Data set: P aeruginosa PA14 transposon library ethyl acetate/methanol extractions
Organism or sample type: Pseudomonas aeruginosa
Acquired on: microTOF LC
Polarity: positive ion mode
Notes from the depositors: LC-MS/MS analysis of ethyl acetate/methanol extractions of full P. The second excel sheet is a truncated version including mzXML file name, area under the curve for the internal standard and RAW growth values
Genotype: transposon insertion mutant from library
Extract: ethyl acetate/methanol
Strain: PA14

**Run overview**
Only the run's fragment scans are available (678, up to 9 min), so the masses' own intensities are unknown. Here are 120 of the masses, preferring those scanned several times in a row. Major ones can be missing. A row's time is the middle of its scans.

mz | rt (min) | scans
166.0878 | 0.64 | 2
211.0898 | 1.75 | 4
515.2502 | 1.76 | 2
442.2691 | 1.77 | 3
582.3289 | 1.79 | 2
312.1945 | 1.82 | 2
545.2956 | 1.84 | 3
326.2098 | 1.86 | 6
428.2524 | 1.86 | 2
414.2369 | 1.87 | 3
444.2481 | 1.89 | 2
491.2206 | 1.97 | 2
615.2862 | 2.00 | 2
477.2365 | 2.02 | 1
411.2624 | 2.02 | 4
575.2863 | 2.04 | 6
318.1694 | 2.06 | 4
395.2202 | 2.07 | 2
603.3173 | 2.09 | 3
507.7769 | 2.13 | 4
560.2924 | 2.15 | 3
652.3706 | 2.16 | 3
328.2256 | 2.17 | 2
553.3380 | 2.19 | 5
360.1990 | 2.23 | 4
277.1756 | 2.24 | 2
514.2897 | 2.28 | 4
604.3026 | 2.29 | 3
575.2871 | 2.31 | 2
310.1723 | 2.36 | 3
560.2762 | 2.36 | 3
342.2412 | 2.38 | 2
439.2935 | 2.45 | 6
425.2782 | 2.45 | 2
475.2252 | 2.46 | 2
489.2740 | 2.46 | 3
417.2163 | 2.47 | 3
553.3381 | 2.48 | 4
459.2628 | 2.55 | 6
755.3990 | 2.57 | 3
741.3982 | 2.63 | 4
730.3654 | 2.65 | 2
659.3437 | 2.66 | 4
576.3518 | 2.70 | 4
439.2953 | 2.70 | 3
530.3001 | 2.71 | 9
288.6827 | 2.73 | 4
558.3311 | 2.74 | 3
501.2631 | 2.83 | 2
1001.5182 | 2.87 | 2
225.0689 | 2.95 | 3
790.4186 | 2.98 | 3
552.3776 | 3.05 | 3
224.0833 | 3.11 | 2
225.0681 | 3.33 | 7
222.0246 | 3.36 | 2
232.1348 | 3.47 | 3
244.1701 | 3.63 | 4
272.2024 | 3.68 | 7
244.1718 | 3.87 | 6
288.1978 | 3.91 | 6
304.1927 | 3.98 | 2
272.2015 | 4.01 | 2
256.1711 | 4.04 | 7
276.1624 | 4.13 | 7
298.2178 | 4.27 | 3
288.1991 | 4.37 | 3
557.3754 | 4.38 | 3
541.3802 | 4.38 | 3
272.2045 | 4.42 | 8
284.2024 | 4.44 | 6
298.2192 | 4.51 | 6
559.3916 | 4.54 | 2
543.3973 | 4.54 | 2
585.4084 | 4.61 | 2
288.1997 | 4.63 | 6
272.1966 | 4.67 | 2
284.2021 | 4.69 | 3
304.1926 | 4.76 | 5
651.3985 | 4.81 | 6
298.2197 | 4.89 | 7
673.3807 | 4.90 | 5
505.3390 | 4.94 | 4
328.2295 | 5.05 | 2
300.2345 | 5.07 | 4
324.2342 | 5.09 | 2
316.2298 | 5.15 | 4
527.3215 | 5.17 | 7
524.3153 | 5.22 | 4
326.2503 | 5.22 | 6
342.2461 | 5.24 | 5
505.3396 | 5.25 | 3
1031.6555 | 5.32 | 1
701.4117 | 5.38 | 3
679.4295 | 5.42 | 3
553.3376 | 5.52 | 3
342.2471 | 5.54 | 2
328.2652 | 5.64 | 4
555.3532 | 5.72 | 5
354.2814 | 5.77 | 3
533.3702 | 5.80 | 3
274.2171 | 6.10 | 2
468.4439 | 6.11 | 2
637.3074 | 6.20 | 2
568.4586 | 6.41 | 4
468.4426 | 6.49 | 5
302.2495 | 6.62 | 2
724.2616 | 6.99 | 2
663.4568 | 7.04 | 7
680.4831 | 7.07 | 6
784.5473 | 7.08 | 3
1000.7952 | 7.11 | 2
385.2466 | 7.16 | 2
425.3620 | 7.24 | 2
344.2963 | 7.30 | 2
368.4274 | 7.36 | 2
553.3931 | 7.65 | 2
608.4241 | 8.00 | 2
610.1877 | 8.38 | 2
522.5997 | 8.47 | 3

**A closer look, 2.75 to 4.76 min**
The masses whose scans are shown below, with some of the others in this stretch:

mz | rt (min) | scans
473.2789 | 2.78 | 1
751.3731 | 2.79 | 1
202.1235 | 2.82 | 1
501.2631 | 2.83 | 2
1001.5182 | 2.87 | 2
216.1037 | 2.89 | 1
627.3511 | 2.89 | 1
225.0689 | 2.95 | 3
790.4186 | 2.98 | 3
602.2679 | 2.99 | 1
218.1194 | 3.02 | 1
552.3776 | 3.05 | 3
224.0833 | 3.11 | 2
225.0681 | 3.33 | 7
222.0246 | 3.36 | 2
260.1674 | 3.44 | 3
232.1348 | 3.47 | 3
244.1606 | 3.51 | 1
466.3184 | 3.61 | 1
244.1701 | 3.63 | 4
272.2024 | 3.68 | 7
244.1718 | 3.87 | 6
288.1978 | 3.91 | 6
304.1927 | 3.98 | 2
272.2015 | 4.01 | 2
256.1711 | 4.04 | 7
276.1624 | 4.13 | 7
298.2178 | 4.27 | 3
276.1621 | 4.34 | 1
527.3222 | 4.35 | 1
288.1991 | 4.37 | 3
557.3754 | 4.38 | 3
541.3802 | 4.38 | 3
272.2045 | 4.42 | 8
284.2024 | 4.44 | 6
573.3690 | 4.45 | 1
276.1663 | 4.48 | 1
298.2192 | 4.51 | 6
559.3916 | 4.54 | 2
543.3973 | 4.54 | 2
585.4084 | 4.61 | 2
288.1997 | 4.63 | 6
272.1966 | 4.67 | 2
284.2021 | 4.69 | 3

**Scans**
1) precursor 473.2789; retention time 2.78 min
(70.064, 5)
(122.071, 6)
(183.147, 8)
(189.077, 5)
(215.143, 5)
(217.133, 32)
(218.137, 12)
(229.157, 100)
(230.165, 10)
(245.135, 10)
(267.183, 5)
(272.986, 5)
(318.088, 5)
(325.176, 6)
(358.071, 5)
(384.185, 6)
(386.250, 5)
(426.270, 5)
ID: Ion C25H37N4O5+, likely [M+H]+ of C25H36N4O5; structure open. A better scan would help confirm this. Confidence 0.86.
Peak formulas, by exact mass:
325.176 C16H25N2O5+
245.135 C19H17+
230.165 C14H20N3+
217.133 C13H17N2O+
215.143 C15H19O+
122.071 C6H8N3+
70.064 C4H8N+
Structure candidates for C25H36N4O5 [M+H]+, most likely first:
0.15 CCC(C)C(NC(=O)C1CCCN1C(=O)C(Cc1ccccc1)NC(=O)C1CCCN1)C(=O)O (in silico)
0.03 CC(C)CC(NC(=O)C1CCCN1C(=O)C(Cc1ccccc1)NC(=O)C1CCCN1)C(=O)O (in silico)
0.82 something else

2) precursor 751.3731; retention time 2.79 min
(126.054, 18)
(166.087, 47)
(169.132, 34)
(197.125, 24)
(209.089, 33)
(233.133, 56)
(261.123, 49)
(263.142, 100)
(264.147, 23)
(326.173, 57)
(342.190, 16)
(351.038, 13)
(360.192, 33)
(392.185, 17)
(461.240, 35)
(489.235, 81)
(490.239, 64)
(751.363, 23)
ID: Likely CC(C)C(NC(=O)C1CCCN1C(=O)C(N)Cc1ccc(O)cc1)C(=O)NC(CCC(=O)O)C(=O)N1CCCC1C(=O)NC(Cc1ccccc1)C(=O)O or a close isomer (C38H50N6O10, [M+H]+). Confidence 0.71.
Peak formulas, by exact mass:
751.363 precursor
263.142 C19H19O+
261.123 C14H17N2O3+
197.125 C5H17N4O4+
166.087 C9H12NO2+

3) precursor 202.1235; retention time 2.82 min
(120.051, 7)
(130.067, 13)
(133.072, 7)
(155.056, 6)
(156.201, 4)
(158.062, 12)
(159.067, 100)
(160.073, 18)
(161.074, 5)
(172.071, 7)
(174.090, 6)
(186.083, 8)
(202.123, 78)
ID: Tentatively 2-butyl-1H-quinolin-4-one, CCCCc1cc(=O)c2ccccc2[nH]1 (C13H15NO, [M+H]+). Confidence 0.56. Likely class: Quinolines and derivatives. A better scan would help confirm this.
Peak formulas, by exact mass:
202.123 precursor
174.090 C11H12NO+ (C2H4 lost)
Structure candidates for C13H15NO [M+H]+, most likely first:
0.56 2-butyl-1H-quinolin-4-one, CCCCc1cc(=O)c2ccccc2[nH]1
0.05 2-(2-methylpropyl)-1H-quinolin-4-one, CC(C)Cc1cc(=O)c2ccccc2[nH]1
0.03 3-butyl-1H-quinolin-4-one, CCCCc1c[nH]c2ccccc2c1=O
0.36 something else

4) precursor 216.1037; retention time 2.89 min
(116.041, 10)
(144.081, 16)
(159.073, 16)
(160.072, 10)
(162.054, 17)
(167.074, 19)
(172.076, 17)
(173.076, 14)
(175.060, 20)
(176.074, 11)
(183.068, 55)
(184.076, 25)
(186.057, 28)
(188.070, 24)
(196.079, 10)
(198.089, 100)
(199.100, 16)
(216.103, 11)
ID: Ion formula probably C13H14NO2+. A better scan would help confirm this. Confidence 0.84.
Peak formulas, by exact mass:
216.103 precursor
198.089 C13H12NO+ (H2O lost)
188.070 C11H10NO2+ (C2H4 lost)
186.057 C11H8NO2+ (C2H6 lost)
184.076 C12H10NO+ (CH4O lost)
172.076 C11H10NO+ (C2H4O lost)
162.054 C9H8NO2+ (C4H6 lost)
144.081 C10H10N+ (C3H4O2 lost)

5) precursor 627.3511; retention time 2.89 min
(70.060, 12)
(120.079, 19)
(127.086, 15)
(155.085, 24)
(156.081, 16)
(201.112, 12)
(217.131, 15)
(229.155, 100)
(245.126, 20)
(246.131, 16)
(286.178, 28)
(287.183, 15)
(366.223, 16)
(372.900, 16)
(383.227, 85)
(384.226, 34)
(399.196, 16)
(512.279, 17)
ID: [M+H]+ of C32H46N6O7; a weak lead is Isoleucine, L-prolyl-phenylalanyl-prolylglycyl-prolyl-, CCC(C)C(NC(=O)C1CCCN1C(=O)CNC(=O)C1CCCN1C(=O)C(Cc1ccccc1)NC(=O)C1CCCN1)C(=O)O or something close to it. Confidence 0.68.
Peak formulas, by exact mass:
512.279 C28H38N3O6+
246.131 C18H16N+
229.155 C11H21N2O3+
156.081 C11H10N+
155.085 C12H11+
127.086 C6H11N2O+

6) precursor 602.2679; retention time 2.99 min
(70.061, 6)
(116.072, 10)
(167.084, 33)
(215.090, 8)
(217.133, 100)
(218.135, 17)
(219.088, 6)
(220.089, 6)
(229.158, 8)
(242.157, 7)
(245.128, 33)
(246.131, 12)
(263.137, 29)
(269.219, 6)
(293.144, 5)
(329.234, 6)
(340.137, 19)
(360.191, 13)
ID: Ion C29H40N5O7S+, likely [M+H]+ of C29H39N5O7S; structure open. A better scan would help confirm this. Confidence 0.86.
Peak formulas, by exact mass:
245.128 C14H17N2O2+
242.157 C13H24NOS+
229.158 C16H21O+
217.133 C13H17N2O+
116.072 C5H10NO2+
Structure candidates for C29H39N5O7S [M+H]+, most likely first:
0.18 CSCCC(NC(=O)C1CCC(=O)N1)C(=O)N1CCCC1C(=O)NC(Cc1ccccc1)C(=O)N1CCCC1C(=O)O (in silico)
0.82 something else

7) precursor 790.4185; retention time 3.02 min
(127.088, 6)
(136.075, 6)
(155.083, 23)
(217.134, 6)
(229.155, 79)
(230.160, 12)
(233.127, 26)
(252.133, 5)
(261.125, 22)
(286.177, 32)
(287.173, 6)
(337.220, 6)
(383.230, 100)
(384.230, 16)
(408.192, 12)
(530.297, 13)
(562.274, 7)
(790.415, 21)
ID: [M+H]+ of C41H55N7O9; a weak lead is CCC(C)C(NC(=O)C1CCCN1C(=O)CNC(=O)C1CCCN1C(=O)C(Cc1ccccc1)NC(=O)C1CCCN1C(=O)C(N)Cc1ccc(O)cc1)C(=O)O or something close to it. A better scan would help confirm this. Confidence 0.55.
Peak formulas, by exact mass:
790.415 precursor
233.127 C13H17N2O2+
229.155 C11H21N2O3+
217.134 C13H17N2O+
155.083 C7H11N2O2+
136.075 C8H10NO+
127.088 C6H11N2O+

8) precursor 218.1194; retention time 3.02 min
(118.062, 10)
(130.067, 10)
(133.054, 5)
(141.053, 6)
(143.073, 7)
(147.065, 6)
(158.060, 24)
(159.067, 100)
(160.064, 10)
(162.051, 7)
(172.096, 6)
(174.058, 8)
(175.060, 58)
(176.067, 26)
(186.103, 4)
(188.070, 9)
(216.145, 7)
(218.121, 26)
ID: Ion formula probably C13H16NO2+. A better scan would help confirm this. Confidence 0.81.
Peak formulas, by exact mass:
188.070 C11H10NO2+ (C2H6 lost)
158.060 C10H8NO+ (C3H8O lost)
130.067 C9H8N+ (C4H8O2 lost)
Structure candidates for C13H15NO2 [M+H]+, most likely first:
0.10 2-butyl-1-hydroxyquinolin-4-one, CCCCc1cc(=O)c2ccccc2n1O
0.03 CC(C)Cc1cc(=O)c2ccccc2n1O (in silico)
0.87 something else

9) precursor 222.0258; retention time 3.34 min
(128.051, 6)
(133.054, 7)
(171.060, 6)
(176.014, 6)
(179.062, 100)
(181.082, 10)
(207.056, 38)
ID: Probably not a sample metabolite as such: calcium adduct ion, CaC9H12NOS+. Confidence 0.74.

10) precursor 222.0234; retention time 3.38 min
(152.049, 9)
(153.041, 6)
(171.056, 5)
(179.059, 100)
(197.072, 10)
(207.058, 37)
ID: Probably not a sample metabolite as such: calcium adduct ion, CaC9H12NOS+. Confidence 0.74.

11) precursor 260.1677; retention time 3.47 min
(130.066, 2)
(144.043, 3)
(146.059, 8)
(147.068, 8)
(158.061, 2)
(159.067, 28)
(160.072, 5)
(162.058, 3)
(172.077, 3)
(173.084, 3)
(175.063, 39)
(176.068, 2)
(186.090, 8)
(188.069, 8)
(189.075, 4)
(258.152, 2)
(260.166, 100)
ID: Probably not a sample metabolite as such: calcium adduct ion, CaC15H26N+. Confidence 0.70.

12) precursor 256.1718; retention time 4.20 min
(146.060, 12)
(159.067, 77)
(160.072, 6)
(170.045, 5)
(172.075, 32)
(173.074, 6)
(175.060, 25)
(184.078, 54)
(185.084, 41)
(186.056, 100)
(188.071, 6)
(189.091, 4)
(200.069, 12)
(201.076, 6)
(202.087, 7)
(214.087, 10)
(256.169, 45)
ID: The ion is C17H22NO+.

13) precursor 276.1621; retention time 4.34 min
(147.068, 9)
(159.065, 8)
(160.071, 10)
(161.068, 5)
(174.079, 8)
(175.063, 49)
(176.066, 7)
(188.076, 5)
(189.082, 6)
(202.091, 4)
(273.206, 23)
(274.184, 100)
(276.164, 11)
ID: Ion C16H22NO3+, likely [M+H]+ of C16H21NO3; structure open. Some main peaks are unassigned, so the spectrum may be mixed.

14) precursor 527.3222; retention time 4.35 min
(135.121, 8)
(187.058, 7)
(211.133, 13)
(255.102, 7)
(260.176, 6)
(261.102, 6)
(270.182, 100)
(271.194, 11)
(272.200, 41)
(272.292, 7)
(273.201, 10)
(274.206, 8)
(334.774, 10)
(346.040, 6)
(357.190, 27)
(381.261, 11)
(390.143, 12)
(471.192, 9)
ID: Likely Rha-C10-C10, CCCCCCCC(CC(=O)O)OC(=O)CC(CCCCCCC)OC1OC(C)C(O)C(O)C1O or a close isomer (C26H48O9, [M+Na]+). Confidence 0.74. Likely class: Fatty Acyls. A better scan would help confirm this.
Peak formulas, by exact mass:
381.261 C20H38NaO5+

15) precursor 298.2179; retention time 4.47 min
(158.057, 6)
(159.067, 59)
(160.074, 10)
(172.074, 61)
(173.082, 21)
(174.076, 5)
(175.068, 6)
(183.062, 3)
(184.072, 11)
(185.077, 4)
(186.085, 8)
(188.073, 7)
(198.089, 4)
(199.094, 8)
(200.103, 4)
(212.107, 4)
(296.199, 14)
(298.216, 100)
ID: [M+H]+ of C20H27NO; a weak lead is CCCCCCCCC=CCc1cc(=O)c2ccccc2[nH]1 or something close to it. Confidence 0.51. Likely class: Quinolines and derivatives.
Peak formulas, by exact mass:
298.216 precursor
212.107 C14H14NO+ (C6H14 lost)
198.089 C13H12NO+
172.074 C11H10NO+
160.074 C10H10NO+

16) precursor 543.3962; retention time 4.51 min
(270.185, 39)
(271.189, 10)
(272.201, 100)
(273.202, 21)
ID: Ion formula probably C36H51N2O2+. Confidence 0.77.
Peak formulas, by exact mass:
272.201 C18H26NO+
270.185 C18H24NO+

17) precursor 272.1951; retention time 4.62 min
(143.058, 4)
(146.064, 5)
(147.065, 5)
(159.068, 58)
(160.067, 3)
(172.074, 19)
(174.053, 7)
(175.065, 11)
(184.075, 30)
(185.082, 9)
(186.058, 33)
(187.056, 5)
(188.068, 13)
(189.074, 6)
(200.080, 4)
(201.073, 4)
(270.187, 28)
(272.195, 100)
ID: Probably not a sample metabolite as such: magnesium adduct ion, MgC13H27N3Na+. Confidence 0.73.

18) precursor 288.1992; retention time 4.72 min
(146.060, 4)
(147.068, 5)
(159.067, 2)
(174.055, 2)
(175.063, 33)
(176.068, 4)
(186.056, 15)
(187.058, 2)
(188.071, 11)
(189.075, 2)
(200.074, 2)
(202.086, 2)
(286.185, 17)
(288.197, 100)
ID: Probably not a sample metabolite as such: calcium adduct ion, CaC17H30N+. Confidence 0.56.

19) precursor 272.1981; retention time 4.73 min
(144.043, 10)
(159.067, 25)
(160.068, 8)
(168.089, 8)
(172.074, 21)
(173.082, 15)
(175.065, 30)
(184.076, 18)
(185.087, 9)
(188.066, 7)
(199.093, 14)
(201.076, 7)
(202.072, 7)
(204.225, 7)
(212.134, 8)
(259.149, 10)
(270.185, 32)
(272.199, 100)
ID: Probably not a sample metabolite as such: magnesium adduct ion, MgC13H27N3Na+. A better scan would help confirm this. Confidence 0.64.

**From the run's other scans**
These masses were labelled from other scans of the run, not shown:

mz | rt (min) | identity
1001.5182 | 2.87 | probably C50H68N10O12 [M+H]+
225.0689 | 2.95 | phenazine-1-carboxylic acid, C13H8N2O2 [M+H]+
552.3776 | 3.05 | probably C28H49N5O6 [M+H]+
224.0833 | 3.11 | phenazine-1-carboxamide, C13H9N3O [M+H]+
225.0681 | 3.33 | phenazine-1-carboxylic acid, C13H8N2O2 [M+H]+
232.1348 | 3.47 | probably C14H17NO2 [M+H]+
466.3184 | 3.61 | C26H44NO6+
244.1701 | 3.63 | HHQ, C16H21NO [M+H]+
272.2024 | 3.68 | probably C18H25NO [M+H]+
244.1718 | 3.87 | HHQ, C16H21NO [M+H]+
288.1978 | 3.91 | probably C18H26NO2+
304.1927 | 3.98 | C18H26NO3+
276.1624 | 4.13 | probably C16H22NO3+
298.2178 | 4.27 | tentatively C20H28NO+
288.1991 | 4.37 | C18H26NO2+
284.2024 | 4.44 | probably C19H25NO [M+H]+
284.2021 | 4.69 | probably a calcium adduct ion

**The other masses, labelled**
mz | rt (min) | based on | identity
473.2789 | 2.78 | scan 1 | probably C25H36N4O5 [M+H]+
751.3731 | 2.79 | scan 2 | likely CC(C)C(NC(=O)C1CCCN1C(=O)C(N)Cc1ccc(O)cc1)C(=O)NC(CCC(=O)O)C(=O)N1CCCC1C(=O)NC(Cc1ccccc1)C(=O)O or an isomer, C38H50N6O10 [M+H]+
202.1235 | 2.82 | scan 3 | tentatively 2-butyl-1H-quinolin-4-one, C13H15NO [M+H]+
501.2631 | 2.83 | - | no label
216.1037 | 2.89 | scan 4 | tentatively C13H14NO2+
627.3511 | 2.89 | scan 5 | tentatively Isoleucine, L-prolyl-phenylalanyl-prolylglycyl-prolyl- or an isomer, C32H46N6O7 [M+H]+
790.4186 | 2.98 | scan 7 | tentatively CCC(C)C(NC(=O)C1CCCN1C(=O)CNC(=O)C1CCCN1C(=O)C(Cc1ccccc1)NC(=O)C1CCCN1C(=O)C(N)Cc1ccc(O)cc1)C(=O)O or an isomer, C41H55N7O9 [M+H]+
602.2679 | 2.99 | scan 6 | probably C29H39N5O7S [M+H]+
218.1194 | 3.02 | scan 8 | tentatively C13H16NO2+
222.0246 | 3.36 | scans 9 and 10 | probably a calcium adduct ion
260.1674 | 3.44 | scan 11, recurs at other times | probably a calcium adduct ion (perhaps background, or a peak's tail)
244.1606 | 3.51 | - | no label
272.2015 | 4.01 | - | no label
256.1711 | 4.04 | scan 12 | probably C17H22NO+
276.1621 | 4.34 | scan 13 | probably C16H21NO3 [M+H]+ (the spectrum may be mixed)
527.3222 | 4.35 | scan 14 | likely Rha-C10-C10 or an isomer, C26H48O9 [M+Na]+
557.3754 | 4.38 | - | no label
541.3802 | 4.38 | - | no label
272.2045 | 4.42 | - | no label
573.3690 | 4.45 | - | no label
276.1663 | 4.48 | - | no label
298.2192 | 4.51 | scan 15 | tentatively CCCCCCCCC=CCc1cc(=O)c2ccccc2[nH]1 or an isomer, C20H27NO [M+H]+
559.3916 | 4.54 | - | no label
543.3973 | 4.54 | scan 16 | tentatively C36H51N2O2+
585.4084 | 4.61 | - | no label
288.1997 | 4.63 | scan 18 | probably a calcium adduct ion
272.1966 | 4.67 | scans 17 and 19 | probably a magnesium adduct ion